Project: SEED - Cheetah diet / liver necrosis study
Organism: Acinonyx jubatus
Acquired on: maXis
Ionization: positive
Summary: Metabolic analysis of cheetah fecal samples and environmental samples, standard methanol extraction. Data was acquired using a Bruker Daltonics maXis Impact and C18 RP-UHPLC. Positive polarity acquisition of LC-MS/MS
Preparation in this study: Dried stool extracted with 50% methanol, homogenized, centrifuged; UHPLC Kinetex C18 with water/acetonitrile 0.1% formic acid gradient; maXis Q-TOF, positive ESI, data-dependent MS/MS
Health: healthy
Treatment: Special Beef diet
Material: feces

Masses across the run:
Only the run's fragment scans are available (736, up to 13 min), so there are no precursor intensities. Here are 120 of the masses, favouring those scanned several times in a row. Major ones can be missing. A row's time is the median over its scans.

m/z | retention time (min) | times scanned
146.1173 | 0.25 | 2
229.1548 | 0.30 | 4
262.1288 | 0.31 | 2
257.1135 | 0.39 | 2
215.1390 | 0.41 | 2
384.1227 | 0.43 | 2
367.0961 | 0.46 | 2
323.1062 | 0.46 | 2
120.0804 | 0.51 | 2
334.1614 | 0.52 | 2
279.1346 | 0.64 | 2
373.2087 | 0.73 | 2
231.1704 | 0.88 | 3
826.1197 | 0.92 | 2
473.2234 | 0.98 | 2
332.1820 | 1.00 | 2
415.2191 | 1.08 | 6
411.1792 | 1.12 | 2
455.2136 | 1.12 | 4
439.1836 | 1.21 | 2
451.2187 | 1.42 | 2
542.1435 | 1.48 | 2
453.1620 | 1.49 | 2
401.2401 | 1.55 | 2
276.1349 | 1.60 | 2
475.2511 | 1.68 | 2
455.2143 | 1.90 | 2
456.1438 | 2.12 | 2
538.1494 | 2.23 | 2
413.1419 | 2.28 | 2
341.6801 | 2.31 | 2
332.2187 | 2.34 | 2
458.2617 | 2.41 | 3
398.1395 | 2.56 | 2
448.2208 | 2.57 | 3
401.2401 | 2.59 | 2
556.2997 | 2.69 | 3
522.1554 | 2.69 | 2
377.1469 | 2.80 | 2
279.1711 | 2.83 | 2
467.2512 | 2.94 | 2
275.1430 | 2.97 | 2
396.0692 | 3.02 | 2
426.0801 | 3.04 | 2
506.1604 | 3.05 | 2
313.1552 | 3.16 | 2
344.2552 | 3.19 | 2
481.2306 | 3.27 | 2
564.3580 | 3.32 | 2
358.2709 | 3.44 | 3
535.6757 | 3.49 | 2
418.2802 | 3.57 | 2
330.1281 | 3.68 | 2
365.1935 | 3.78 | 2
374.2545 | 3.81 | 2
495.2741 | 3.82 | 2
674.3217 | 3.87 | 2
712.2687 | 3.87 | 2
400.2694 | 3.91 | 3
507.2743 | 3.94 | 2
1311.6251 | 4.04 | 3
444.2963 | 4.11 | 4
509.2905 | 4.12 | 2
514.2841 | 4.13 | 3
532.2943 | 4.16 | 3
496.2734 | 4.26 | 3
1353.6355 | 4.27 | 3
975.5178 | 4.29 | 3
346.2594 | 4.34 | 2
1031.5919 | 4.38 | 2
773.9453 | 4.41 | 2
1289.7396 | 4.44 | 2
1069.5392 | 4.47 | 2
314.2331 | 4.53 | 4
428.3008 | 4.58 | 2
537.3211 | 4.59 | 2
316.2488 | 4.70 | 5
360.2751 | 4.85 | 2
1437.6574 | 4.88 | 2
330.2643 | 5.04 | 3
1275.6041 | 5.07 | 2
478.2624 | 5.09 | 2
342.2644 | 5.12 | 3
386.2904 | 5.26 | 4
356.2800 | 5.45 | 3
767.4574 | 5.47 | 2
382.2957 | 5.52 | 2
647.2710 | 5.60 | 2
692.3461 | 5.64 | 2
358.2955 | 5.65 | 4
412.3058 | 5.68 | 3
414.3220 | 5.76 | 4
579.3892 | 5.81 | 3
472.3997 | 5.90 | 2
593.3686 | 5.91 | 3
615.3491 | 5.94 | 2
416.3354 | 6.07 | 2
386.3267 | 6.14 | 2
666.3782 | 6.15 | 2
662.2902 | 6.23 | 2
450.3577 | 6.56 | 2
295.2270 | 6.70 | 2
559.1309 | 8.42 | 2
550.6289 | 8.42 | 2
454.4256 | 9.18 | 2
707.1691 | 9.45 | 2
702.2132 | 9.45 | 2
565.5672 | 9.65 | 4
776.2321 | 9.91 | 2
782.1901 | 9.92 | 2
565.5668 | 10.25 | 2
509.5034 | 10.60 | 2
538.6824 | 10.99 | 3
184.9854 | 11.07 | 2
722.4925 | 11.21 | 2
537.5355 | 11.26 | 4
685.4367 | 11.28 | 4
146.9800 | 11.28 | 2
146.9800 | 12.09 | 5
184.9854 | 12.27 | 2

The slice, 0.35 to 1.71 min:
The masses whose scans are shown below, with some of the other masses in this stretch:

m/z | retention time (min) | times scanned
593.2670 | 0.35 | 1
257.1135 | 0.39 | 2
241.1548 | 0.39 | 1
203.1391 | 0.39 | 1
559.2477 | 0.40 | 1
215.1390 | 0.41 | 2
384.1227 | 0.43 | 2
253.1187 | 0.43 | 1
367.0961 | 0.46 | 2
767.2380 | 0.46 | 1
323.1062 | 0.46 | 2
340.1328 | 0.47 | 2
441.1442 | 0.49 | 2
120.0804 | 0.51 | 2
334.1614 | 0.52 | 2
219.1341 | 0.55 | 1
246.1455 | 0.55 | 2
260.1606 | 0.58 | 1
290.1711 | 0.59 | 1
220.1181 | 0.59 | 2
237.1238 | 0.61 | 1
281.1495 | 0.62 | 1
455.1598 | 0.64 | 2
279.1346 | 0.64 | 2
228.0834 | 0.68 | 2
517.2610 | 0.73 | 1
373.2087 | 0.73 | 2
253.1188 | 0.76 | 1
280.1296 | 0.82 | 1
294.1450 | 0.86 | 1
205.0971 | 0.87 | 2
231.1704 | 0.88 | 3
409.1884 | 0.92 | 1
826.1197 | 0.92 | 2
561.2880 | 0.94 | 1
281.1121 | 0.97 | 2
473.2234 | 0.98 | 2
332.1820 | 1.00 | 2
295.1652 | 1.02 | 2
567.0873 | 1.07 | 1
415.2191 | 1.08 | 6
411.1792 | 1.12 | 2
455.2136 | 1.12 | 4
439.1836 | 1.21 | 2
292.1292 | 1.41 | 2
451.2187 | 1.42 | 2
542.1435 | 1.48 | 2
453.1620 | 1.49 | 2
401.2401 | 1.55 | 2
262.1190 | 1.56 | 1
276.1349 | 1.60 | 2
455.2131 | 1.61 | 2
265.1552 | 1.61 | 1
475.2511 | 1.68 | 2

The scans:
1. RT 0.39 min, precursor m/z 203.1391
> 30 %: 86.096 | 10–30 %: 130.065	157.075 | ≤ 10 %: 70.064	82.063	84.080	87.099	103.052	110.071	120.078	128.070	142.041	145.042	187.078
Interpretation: Tentative composition C9H19N2O3+. Another ion of the same compound would help confirm this.
Peak assignments:
- m/z 84.080 C5H10N+
- m/z 86.096 C5H12N+
- m/z 128.070 C6H10NO2+ loss of C3H9NO

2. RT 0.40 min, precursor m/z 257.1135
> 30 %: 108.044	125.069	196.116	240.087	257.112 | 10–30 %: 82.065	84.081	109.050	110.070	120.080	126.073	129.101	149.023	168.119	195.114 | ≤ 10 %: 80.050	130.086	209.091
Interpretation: Tentative composition C11H17N2O5+.

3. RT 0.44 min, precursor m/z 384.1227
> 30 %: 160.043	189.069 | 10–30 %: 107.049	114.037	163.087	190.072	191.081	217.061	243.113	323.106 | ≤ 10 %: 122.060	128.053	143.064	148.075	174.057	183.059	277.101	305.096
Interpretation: [M+H]+ of C16H21N3O6S; a weak lead is amoxicilloic acid, CC1(C)SC(C(NC(=O)C(N)c2ccc(O)cc2)C(=O)O)NC1C(=O)O or something close to it.
Peak assignments:
- m/z 107.049 C7H7O+
- m/z 114.037 C5H8NS+
- m/z 122.060 C7H8NO+
- m/z 128.053 C6H10NS+
- m/z 143.064 C6H11N2S+
- m/z 148.075 C9H10NO+
- m/z 160.043 C6H10NO2S+
- m/z 163.087 C9H11N2O+
- m/z 183.059 C8H11N2OS+
- m/z 191.081 C10H11N2O2+
- m/z 217.061 C11H9N2O3+
- m/z 243.113 C14H15N2O2+
- m/z 277.101 C14H17N2O2S+
- m/z 305.096 C15H17N2O3S+ loss of CH5NO3
- m/z 323.106 C15H19N2O4S+ loss of CH3NO2

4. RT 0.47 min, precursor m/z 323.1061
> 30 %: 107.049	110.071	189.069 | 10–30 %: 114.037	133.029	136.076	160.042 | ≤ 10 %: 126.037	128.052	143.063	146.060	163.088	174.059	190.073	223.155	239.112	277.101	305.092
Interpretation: Tentative composition C15H19N2O4S+.
Peak assignments:
- m/z 107.049 C7H7O+
- m/z 114.037 C5H8NS+
- m/z 126.037 C6H8NS+
- m/z 128.052 C6H10NS+
- m/z 133.029 C8H5O2+
- m/z 136.076 C8H10NO+
- m/z 143.063 C6H11N2S+
- m/z 146.060 C9H8NO+
- m/z 160.042 C6H10NO2S+
- m/z 174.059 C7H12NO2S+
- m/z 189.069 C7H13N2O2S+
- m/z 277.101 C14H17N2O2S+ loss of CH2O2

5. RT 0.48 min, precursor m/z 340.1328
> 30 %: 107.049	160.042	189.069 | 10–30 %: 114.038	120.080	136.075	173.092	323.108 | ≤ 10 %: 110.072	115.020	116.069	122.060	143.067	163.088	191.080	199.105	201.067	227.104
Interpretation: [M+H]+ of C15H21N3O4S; best candidate, uncertain: CC1(C)SC(CNC(=O)C(N)c2ccc(O)cc2)NC1C(=O)O. Likely class: Carboxylic acids and derivatives.
Peak assignments:
- m/z 107.049 C7H7O+
- m/z 110.072 C5H8N3+
- m/z 114.038 C5H8NS+
- m/z 120.080 C8H10N+
- m/z 122.060 C7H8NO+
- m/z 136.075 C8H10NO+
- m/z 160.042 C6H10NO2S+
- m/z 173.092 C7H13N2O3+
- m/z 189.069 C7H13N2O2S+
Structure candidates for C15H21N3O4S [M+H]+, most likely first:
- CC1(C)SC(CNC(=O)C(N)c2ccc(O)cc2)NC1C(=O)O (0.59)
- none of these (0.41)

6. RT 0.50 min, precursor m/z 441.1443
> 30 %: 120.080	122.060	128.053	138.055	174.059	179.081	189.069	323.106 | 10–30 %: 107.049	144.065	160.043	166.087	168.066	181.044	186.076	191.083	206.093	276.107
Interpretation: Ion C18H25N4O7S+, likely [M+H]+ of C18H24N4O7S; structure open. Likely class: Carboxylic acids and derivatives.
Peak assignments:
- m/z 107.049 C7H7O+
- m/z 120.080 C8H10N+
- m/z 122.060 C7H8NO+
- m/z 128.053 C6H10NS+
- m/z 138.055 C7H8NO2+
- m/z 144.065 C6H10NO3+
- m/z 160.043 C6H10NO2S+
- m/z 166.087 C9H12NO2+
- m/z 168.066 C8H10NO3+
- m/z 174.059 C7H12NO2S+
- m/z 179.081 C9H11N2O2+
- m/z 181.044 C8H9N2OS+
- m/z 186.076 C8H12NO4+
- m/z 206.093 C10H12N3O2+
- m/z 276.107 C11H18NO7+
- m/z 323.106 C15H19N2O4S+

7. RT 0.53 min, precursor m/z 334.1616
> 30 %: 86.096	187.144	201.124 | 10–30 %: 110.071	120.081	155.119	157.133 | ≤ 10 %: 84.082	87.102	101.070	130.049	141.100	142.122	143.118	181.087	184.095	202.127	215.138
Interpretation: Ion C13H24N3O7+, likely [M+H]+ of C13H23N3O7; structure open. A better scan would help confirm this.
Peak assignments:
- m/z 86.096 C5H12N+
- m/z 101.070 C4H9N2O+
- m/z 110.071 C5H8N3+
- m/z 120.081 C8H10N+
- m/z 130.049 C5H8NO3+
- m/z 142.122 C8H16NO+
- m/z 143.118 C7H15N2O+
- m/z 157.133 C8H17N2O+
- m/z 187.144 C9H19N2O2+
- m/z 201.124 C9H17N2O3+
- m/z 215.138 C10H19N2O3+

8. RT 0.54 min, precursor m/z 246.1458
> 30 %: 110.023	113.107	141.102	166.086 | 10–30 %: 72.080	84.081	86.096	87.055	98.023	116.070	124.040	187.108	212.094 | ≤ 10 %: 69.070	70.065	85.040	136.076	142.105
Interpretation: [M+H]+ of C10H19N3O4; a weak lead is Asn-Leu, CC(C)CC(NC(=O)C(N)CC(N)=O)C(=O)O or something close to it. Likely class: Carboxylic acids and derivatives.
Peak assignments:
- m/z 69.070 C5H9+
- m/z 70.065 C4H8N+
- m/z 72.080 C4H10N+
- m/z 84.081 C5H10N+
- m/z 85.040 C3H5N2O+
- m/z 86.096 C5H12N+
- m/z 87.055 C3H7N2O+
- m/z 98.023 C4H4NO2+
- m/z 110.023 C5H4NO2+
- m/z 113.107 C6H13N2+
- m/z 116.070 C5H10NO2+
- m/z 124.040 C6H6NO2+
- m/z 136.076 C8H10NO+
- m/z 141.102 C7H13N2O+
- m/z 166.086 C9H12NO2+
- m/z 187.108 C8H15N2O3+ loss of C2H5NO

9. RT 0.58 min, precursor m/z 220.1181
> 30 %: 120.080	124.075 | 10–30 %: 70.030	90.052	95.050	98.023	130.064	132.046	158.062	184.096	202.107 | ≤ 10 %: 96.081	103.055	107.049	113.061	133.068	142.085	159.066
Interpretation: Likely pantothenic acid, CC(C)(CO)C(O)C(=O)NCCC(=O)O (C9H17NO5, [M+H]+). A better scan would help confirm this.
Peak assignments:
- m/z 96.081 C6H10N+
- m/z 98.023 C4H4NO2+
- m/z 103.055 C8H7+
- m/z 120.080 C8H10N+
- m/z 124.075 C7H10NO+
- m/z 142.085 C7H12NO2+ loss of C2H6O3
- m/z 202.107 C9H16NO4+ loss of H2O
Structure candidates for C9H17NO5 [M+H]+, most likely first:
- pantothenic acid, CC(C)(CO)C(O)C(=O)NCCC(=O)O (0.76)
- 3-[(3,5-dihydroxy-3-methylpentanoyl)amino]propanoic acid, CC(O)(CCO)CC(=O)NCCC(=O)O (0.03)
- none of these (0.21)

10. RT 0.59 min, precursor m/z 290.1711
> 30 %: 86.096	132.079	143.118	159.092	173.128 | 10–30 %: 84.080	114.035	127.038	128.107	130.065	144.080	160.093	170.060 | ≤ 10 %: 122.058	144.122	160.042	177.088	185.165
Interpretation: Tentative composition C12H24N3O5+.
Peak assignments:
- m/z 84.080 C5H10N+
- m/z 86.096 C5H12N+
- m/z 127.038 C4H5N3O2+•
- m/z 128.107 C7H14NO+
- m/z 130.065 C9H8N+
- m/z 143.118 C7H15N2O+
- m/z 144.080 C10H10N+
- m/z 159.092 C10H11N2+
- m/z 173.128 C8H17N2O2+
- m/z 185.165 C10H21N2O+

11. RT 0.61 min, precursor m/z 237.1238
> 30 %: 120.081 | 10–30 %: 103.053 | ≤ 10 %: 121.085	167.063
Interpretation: Ion C12H17N2O3+, likely [M+H]+ of C12H16N2O3; structure open. Likely class: Carboxylic acids and derivatives. A better scan would help confirm this.
Peak assignments:
- m/z 120.081 C8H10N+

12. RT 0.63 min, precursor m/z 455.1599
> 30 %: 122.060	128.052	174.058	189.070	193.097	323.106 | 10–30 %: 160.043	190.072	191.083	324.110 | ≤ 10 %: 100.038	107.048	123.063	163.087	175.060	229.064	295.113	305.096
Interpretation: Ion C19H27N4O7S+, likely [M+H]+ of C19H26N4O7S; structure open. Likely class: Carboxylic acids and derivatives.
Peak assignments:
- m/z 122.060 C7H8NO+
- m/z 128.052 C6H10NS+
- m/z 160.043 C6H10NO2S+
- m/z 163.087 C9H11N2O+
- m/z 174.058 C7H12NO2S+
- m/z 193.097 C10H13N2O2+
- m/z 305.096 C15H17N2O3S+
- m/z 323.106 C15H19N2O4S+
Structure candidates for C19H26N4O7S [M+H]+, most likely first:
- CC(N)C(=O)NC(C(=O)NC(C(=O)O)C1NC(C(=O)O)C(C)(C)S1)c1ccc(O)cc1 (in silico) (0.10)
- none of these (0.90)

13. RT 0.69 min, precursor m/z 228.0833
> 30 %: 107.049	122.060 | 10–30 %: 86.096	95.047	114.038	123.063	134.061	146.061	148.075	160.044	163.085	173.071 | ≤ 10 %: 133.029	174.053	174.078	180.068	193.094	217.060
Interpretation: By mass alone: 86.096 C5H12N+.

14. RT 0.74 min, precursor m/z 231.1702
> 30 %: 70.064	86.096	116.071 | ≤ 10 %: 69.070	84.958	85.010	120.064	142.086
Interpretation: [M+H]+ of C11H22N2O3; a weak lead is H-Ile-Val-OH, CCC(C)C(N)C(=O)NC(C(=O)O)C(C)C or something close to it. Likely class: Carboxylic acids and derivatives.
Peak assignments:
- m/z 69.070 C5H9+
- m/z 70.064 C4H8N+
- m/z 86.096 C5H12N+
- m/z 116.071 C5H10NO2+
- m/z 142.086 C7H12NO2+ loss of C4H11NO
Structure candidates for C11H22N2O3 [M+H]+, most likely first:
- H-Ile-Val-OH, CCC(C)C(N)C(=O)NC(C(=O)O)C(C)C (0.11)
- Leucylvaline, CC(C)CC(N)C(=O)NC(C(=O)O)C(C)C (0.09)
- none of these (0.80)

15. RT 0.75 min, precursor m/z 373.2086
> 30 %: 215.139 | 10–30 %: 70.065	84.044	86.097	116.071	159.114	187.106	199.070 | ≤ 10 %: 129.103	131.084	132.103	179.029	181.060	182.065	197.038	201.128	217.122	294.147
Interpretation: Tentative composition C16H29N4O6+.
Peak assignments:
- m/z 70.065 C4H8N+
- m/z 84.044 C4H6NO+
- m/z 86.097 C5H12N+
- m/z 116.071 C5H10NO2+
- m/z 132.103 C6H14NO2+
- m/z 159.114 C7H15N2O2+
- m/z 179.029 C4H7N2O6+
- m/z 181.060 C8H9N2O3+
- m/z 182.065 C5H12NO6+
- m/z 199.070 C8H11N2O4+
- m/z 201.128 C14H17O+
- m/z 215.139 C10H19N2O3+
- m/z 217.122 C14H17O2+
Structure candidates for C16H28N4O6 [M+H]+, most likely first:
- CC(C)C(NC(=O)C1CCCN1C(=O)C(NC(=O)CN)C(C)O)C(=O)O (in silico) (0.04)
- CC(N)C(=O)NC(CO)C(=O)N1CCCC1C(=O)NC(C(=O)O)C(C)C (in silico) (0.03)
- CCCC(NC(=O)C1CCCN1C(=O)C(C)NC(=O)C(N)CO)C(=O)O (in silico) (0.03)
- none of these (0.90)

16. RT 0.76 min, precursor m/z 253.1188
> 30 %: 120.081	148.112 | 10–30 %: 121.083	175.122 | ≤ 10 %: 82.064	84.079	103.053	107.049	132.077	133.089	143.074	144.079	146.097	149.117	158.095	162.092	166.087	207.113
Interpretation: [M+H]+ of C12H16N2O4; a weak lead is Ser-phe, NC(CO)C(=O)NC(Cc1ccccc1)C(=O)O or something close to it. Likely class: Carboxylic acids and derivatives.
Peak assignments:
- m/z 107.049 C7H7O+
- m/z 120.081 C8H10N+
- m/z 146.097 C10H12N+
- m/z 148.112 C10H14N+
- m/z 166.087 C9H12NO2+ loss of C3H5NO2
- m/z 175.122 C11H15N2+ loss of CH2O4
- m/z 207.113 C11H15N2O2+ loss of CH2O2
Structure candidates for C12H16N2O4 [M+H]+, most likely first:
- Ser-phe, NC(CO)C(=O)NC(Cc1ccccc1)C(=O)O (0.39)
- H-Phe-Ser-OH, NC(Cc1ccccc1)C(=O)NC(CO)C(=O)O (0.03)
- none of these (0.58)

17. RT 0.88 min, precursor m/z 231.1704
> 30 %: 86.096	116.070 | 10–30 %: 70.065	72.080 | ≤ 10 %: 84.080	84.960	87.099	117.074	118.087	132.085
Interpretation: [M+H]+ of C11H22N2O3; a weak lead is H-Ile-Val-OH, CCC(C)C(N)C(=O)NC(C(=O)O)C(C)C or something close to it. Likely class: Carboxylic acids and derivatives.
Peak assignments:
- m/z 70.065 C4H8N+
- m/z 72.080 C4H10N+
- m/z 84.080 C5H10N+
- m/z 86.096 C5H12N+
- m/z 116.070 C5H10NO2+
Structure candidates for C11H22N2O3 [M+H]+, most likely first:
- H-Ile-Val-OH, CCC(C)C(N)C(=O)NC(C(=O)O)C(C)C (0.11)
- Leucylvaline, CC(C)CC(N)C(=O)NC(C(=O)O)C(C)C (0.09)
- none of these (0.80)

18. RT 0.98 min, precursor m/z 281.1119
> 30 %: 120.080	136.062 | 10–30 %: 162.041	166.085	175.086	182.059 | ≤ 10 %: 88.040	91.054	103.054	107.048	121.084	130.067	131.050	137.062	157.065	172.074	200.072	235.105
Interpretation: Asp-Phe, NC(CC(=O)O)C(=O)NC(Cc1ccccc1)C(=O)O or a close isomer (C13H16N2O5, [M+H]+). Likely class: Carboxylic acids and derivatives. A better scan would help confirm this.
Peak assignments:
- m/z 91.054 C7H7+
- m/z 103.054 C8H7+
- m/z 120.080 C8H10N+
- m/z 175.086 C10H11N2O+
- m/z 182.059 C12H8NO+

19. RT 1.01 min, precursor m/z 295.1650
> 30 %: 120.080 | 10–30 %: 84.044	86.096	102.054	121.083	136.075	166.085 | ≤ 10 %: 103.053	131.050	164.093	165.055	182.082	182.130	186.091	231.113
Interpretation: Ion C15H23N2O4+, likely [M+H]+ of C15H22N2O4; structure open. Likely class: Carboxylic acids and derivatives.
Peak assignments:
- m/z 84.044 C4H6NO+
- m/z 86.096 C5H12N+
- m/z 102.054 C4H8NO2+
- m/z 120.080 C8H10N+
- m/z 131.050 C9H7O+
- m/z 136.075 C8H10NO+
- m/z 165.055 C9H9O3+
- m/z 186.091 C12H12NO+
- m/z 231.113 C13H15N2O2+
Structure candidates for C15H22N2O4 [M+H]+, most likely first:
- H-Leu-Tyr-OH, CC(C)CC(N)C(=O)NC(Cc1ccc(O)cc1)C(=O)O (0.12)
- Ile-Tyr, CCC(C)C(N)C(=O)NC(Cc1ccc(O)cc1)C(=O)O (0.03)
- none of these (0.85)

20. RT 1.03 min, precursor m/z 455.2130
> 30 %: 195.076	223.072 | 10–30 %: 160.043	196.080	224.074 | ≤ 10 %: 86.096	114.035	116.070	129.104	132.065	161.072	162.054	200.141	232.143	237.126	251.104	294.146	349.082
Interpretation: By mass alone: 86.096 C5H12N+.

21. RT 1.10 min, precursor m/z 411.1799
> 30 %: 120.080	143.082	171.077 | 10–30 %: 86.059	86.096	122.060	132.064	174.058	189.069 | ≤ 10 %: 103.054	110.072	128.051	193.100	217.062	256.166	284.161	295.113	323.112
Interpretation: By mass alone: 143.082 C6H11N2O2+, 86.096 C5H12N+.

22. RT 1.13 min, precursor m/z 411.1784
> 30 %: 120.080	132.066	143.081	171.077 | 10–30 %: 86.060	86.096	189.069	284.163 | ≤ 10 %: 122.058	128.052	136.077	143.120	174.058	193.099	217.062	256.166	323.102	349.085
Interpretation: By mass alone: 171.077 C7H11N2O3+, 143.081 C6H11N2O2+, 132.066 C5H10NO3+, 86.096 C5H12N+, 86.060 C4H8NO+.

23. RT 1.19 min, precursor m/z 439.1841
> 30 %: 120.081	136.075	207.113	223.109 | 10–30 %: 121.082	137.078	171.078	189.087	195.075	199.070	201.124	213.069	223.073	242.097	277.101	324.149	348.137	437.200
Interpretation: Tentative composition C19H27N4O8+.
Peak assignments:
- m/z 120.081 C8H10N+
- m/z 136.075 C8H10NO+
- m/z 189.087 C7H13N2O4+
- m/z 207.113 C11H15N2O2+
- m/z 213.069 C17H9+
- m/z 223.073 C13H9N3O+•
- m/z 223.109 C11H15N2O3+
- m/z 242.097 C18H12N+
Structure candidates for C19H26N4O8 [M+H]+, most likely first:
- NC(CCC(=O)O)C(=O)NC(CO)C(=O)NC(Cc1ccccc1)C(=O)NCC(=O)O (in silico) (0.17)
- none of these (0.83)

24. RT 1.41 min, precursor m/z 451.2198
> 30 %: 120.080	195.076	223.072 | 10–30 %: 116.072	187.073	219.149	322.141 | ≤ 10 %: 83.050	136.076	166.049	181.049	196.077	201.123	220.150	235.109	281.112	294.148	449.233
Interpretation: By mass alone: 136.076 C8H10NO+, 120.080 C8H10N+.

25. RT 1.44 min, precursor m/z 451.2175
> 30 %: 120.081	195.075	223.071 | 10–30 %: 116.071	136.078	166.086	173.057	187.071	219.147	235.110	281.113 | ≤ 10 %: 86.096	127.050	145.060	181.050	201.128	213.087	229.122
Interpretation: By mass alone: 127.050 C5H7N2O2+, 120.081 C8H10N+, 116.071 C5H10NO2+, 86.096 C5H12N+.

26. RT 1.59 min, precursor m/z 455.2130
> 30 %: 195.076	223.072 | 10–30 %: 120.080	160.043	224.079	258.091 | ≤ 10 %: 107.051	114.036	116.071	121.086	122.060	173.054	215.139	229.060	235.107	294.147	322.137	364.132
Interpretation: By mass alone: 122.060 C7H8NO+, 120.080 C8H10N+.

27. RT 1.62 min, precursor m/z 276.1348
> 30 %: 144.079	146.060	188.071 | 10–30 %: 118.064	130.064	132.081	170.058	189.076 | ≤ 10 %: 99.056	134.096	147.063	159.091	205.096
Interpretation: [M+H]+ of C14H17N3O3; a weak lead is Alanyl-tryptophan, CC(N)C(=O)NC(Cc1c[nH]c2ccccc12)C(=O)O or something close to it. Likely class: Carboxylic acids and derivatives.
Peak assignments:
- m/z 99.056 C4H7N2O+
- m/z 118.064 C8H8N+
- m/z 132.081 C9H10N+
- m/z 134.096 C9H12N+
- m/z 146.060 C9H8NO+
- m/z 159.091 C10H11N2+
- m/z 188.071 C11H10NO2+ loss of C3H8N2O
- m/z 205.096 C11H13N2O2+ loss of C3H5NO
Structure candidates for C14H17N3O3 [M+H]+, most likely first:
- Alanyl-tryptophan, CC(N)C(=O)NC(Cc1c[nH]c2ccccc12)C(=O)O (0.42)
- none of these (0.58)

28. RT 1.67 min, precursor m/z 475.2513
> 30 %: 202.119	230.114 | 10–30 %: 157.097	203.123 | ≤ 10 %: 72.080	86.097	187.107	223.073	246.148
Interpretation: Tentative composition C19H35N6O8+.
Peak assignments:
- m/z 72.080 C4H10N+
- m/z 86.097 C5H12N+
- m/z 157.097 C7H13N2O2+
- m/z 187.107 C8H15N2O3+
- m/z 202.119 C8H16N3O3+
- m/z 223.073 C11H7N6+
- m/z 230.114 C9H16N3O4+

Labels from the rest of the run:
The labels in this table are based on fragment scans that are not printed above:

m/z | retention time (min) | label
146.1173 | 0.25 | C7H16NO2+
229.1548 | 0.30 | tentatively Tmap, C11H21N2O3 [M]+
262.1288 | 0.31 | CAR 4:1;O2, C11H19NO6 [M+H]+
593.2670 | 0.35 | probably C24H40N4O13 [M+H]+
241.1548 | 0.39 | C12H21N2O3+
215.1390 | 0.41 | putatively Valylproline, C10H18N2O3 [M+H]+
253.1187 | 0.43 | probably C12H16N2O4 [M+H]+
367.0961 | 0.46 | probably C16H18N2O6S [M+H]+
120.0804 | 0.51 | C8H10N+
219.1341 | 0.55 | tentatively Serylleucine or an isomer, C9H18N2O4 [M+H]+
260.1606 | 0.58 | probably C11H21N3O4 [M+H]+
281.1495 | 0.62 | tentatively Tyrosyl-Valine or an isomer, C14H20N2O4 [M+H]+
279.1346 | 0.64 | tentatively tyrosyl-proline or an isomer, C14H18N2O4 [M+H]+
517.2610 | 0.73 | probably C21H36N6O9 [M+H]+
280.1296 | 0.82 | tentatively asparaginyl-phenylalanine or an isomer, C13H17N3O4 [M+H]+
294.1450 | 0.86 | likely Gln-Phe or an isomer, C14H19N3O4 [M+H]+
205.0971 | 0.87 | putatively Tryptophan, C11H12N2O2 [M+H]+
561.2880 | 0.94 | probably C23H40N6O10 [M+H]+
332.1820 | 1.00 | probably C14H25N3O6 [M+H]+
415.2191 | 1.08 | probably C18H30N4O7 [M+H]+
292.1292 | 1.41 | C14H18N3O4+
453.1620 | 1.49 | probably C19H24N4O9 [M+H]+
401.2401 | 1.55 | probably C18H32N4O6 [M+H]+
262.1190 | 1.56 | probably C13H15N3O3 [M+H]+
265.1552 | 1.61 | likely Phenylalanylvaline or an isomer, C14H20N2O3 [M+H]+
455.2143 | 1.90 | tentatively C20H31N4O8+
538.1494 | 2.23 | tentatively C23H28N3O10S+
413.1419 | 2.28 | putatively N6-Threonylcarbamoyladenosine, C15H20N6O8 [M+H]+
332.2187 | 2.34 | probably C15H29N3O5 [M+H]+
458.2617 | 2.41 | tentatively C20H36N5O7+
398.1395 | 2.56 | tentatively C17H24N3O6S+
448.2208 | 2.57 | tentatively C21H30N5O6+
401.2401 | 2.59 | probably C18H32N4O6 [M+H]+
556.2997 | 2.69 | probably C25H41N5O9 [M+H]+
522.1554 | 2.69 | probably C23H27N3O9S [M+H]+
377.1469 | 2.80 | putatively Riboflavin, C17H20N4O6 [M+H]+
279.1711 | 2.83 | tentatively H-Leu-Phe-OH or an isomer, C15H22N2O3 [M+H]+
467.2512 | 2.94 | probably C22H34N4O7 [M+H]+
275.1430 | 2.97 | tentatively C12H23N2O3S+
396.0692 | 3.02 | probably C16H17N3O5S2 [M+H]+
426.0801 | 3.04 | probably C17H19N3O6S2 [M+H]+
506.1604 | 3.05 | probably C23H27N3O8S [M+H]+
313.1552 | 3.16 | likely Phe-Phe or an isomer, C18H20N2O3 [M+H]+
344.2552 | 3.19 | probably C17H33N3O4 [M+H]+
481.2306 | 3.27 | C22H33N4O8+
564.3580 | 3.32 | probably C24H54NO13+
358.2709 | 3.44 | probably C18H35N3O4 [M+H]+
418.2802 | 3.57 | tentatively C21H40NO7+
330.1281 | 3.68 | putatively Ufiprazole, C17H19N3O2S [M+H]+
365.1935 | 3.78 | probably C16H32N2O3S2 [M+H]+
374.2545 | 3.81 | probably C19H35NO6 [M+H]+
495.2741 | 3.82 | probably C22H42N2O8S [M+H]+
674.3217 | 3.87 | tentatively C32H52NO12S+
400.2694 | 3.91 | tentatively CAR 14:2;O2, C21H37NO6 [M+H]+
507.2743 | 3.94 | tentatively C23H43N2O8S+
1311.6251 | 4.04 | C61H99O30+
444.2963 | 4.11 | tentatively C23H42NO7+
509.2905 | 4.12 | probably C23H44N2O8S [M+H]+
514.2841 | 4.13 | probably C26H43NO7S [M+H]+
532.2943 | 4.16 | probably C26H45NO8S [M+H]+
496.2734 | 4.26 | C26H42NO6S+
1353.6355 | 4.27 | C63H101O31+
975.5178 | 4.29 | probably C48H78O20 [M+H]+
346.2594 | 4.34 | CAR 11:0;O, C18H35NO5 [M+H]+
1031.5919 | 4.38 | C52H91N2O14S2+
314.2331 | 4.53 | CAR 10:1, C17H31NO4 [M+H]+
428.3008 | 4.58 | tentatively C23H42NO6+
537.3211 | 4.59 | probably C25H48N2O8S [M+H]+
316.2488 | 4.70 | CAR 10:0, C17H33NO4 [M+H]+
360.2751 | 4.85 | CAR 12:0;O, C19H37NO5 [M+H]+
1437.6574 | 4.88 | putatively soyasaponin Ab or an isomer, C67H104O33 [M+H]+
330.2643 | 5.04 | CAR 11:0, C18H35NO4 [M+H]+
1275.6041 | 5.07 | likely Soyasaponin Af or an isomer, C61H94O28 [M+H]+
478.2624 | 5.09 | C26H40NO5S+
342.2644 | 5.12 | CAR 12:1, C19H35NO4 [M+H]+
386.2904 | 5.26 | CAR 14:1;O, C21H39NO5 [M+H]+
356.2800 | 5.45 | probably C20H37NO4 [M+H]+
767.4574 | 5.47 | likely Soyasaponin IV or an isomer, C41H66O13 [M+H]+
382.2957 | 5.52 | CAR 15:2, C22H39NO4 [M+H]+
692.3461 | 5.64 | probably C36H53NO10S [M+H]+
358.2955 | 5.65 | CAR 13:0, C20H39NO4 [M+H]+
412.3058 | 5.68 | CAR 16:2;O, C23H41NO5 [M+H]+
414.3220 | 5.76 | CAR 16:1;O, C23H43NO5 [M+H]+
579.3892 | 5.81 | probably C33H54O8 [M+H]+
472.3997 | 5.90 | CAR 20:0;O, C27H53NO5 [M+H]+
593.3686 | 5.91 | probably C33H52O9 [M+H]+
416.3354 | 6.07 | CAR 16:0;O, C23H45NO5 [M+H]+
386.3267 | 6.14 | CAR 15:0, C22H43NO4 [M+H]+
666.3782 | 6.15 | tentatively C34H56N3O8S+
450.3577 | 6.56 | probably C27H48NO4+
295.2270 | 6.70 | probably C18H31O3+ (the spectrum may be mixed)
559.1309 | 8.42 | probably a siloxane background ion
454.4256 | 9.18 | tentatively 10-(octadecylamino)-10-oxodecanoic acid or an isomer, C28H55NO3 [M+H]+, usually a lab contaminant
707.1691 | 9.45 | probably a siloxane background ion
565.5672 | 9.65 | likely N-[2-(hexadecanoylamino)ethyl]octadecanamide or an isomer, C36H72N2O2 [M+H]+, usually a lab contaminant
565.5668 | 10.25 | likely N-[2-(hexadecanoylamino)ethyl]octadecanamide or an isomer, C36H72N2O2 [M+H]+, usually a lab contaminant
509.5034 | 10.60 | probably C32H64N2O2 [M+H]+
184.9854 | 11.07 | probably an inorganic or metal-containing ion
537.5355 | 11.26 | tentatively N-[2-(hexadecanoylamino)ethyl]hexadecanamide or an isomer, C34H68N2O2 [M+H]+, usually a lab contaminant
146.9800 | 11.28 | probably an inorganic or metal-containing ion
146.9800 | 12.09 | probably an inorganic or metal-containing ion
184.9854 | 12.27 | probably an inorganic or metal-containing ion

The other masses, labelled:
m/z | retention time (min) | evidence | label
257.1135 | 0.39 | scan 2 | tentatively C11H17N2O5+
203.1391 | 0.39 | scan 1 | tentatively C9H19N2O3+
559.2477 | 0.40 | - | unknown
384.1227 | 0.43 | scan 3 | tentatively amoxicilloic acid or an isomer, C16H21N3O6S [M+H]+
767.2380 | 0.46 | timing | probably [2M+H]+ of the molecule that gives 384.1227 (tentatively amoxicilloic acid or an isomer)
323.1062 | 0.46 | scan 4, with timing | probably [M+H-NH3]+ of the molecule that gives 340.1328 (tentatively CC1(C)SC(CNC(=O)C(N)c2ccc(O)cc2)NC1C(=O)O)
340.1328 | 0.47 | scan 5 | tentatively CC1(C)SC(CNC(=O)C(N)c2ccc(O)cc2)NC1C(=O)O, C15H21N3O4S [M+H]+
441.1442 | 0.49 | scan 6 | probably C18H24N4O7S [M+H]+
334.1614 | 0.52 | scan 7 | probably C13H23N3O7 [M+H]+
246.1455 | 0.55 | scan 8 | tentatively Asn-Leu or an isomer, C10H19N3O4 [M+H]+
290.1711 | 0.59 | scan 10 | tentatively C12H24N3O5+
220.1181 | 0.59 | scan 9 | likely pantothenic acid, C9H17NO5 [M+H]+
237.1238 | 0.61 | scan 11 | probably C12H16N2O3 [M+H]+
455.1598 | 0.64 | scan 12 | probably C19H26N4O7S [M+H]+
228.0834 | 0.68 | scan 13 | unknown
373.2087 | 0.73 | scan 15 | tentatively C16H29N4O6+
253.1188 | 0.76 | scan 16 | tentatively Ser-phe or an isomer, C12H16N2O4 [M+H]+
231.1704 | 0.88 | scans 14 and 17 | tentatively H-Ile-Val-OH or an isomer, C11H22N2O3 [M+H]+
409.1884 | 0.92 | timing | probably [2M+H]+ of the molecule that gives 205.0971 (putatively Tryptophan)
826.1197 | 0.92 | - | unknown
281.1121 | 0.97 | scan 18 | likely Asp-Phe or an isomer, C13H16N2O5 [M+H]+
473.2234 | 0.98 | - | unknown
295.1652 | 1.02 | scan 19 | probably C15H22N2O4 [M+H]+
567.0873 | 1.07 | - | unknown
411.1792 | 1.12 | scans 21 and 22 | unknown
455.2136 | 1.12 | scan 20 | unknown
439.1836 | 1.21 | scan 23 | tentatively C19H27N4O8+
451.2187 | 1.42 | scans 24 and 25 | unknown
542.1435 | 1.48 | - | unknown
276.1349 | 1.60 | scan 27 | tentatively Alanyl-tryptophan or an isomer, C14H17N3O3 [M+H]+
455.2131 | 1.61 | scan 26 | unknown
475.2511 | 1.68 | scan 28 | tentatively C19H35N6O8+
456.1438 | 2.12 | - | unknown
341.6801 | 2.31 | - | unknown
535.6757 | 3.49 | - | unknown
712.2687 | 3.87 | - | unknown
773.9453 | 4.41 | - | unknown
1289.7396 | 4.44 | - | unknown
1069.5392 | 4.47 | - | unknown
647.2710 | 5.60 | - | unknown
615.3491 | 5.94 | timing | probably [M+Na]+ of the molecule that gives 593.3686 (C33H52O9)
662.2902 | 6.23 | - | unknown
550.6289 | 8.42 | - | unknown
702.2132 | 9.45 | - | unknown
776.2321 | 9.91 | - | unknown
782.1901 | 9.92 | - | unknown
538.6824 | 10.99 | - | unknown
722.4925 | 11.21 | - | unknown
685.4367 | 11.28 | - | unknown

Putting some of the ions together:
- At 0.43 min, 2 masses probably come from one molecule, tentatively amoxicilloic acid or an isomer (C16H21N3O6S): 384.1227 [M+H]+ and 767.2380 [2M+H]+.
- At 0.47 min, 2 masses probably come from one molecule, tentatively CC1(C)SC(CNC(=O)C(N)c2ccc(O)cc2)NC1C(=O)O (C15H21N3O4S): 340.1328 [M+H]+ and 323.1062 [M+H-NH3]+.
- At 0.87 min, 2 masses probably come from one molecule, putatively Tryptophan (C11H12N2O2): 205.0971 [M+H]+ and 409.1884 [2M+H]+.
- At 5.91 min, 2 masses probably come from one molecule, C33H52O9: 593.3686 [M+H]+ and 615.3491 [M+Na]+.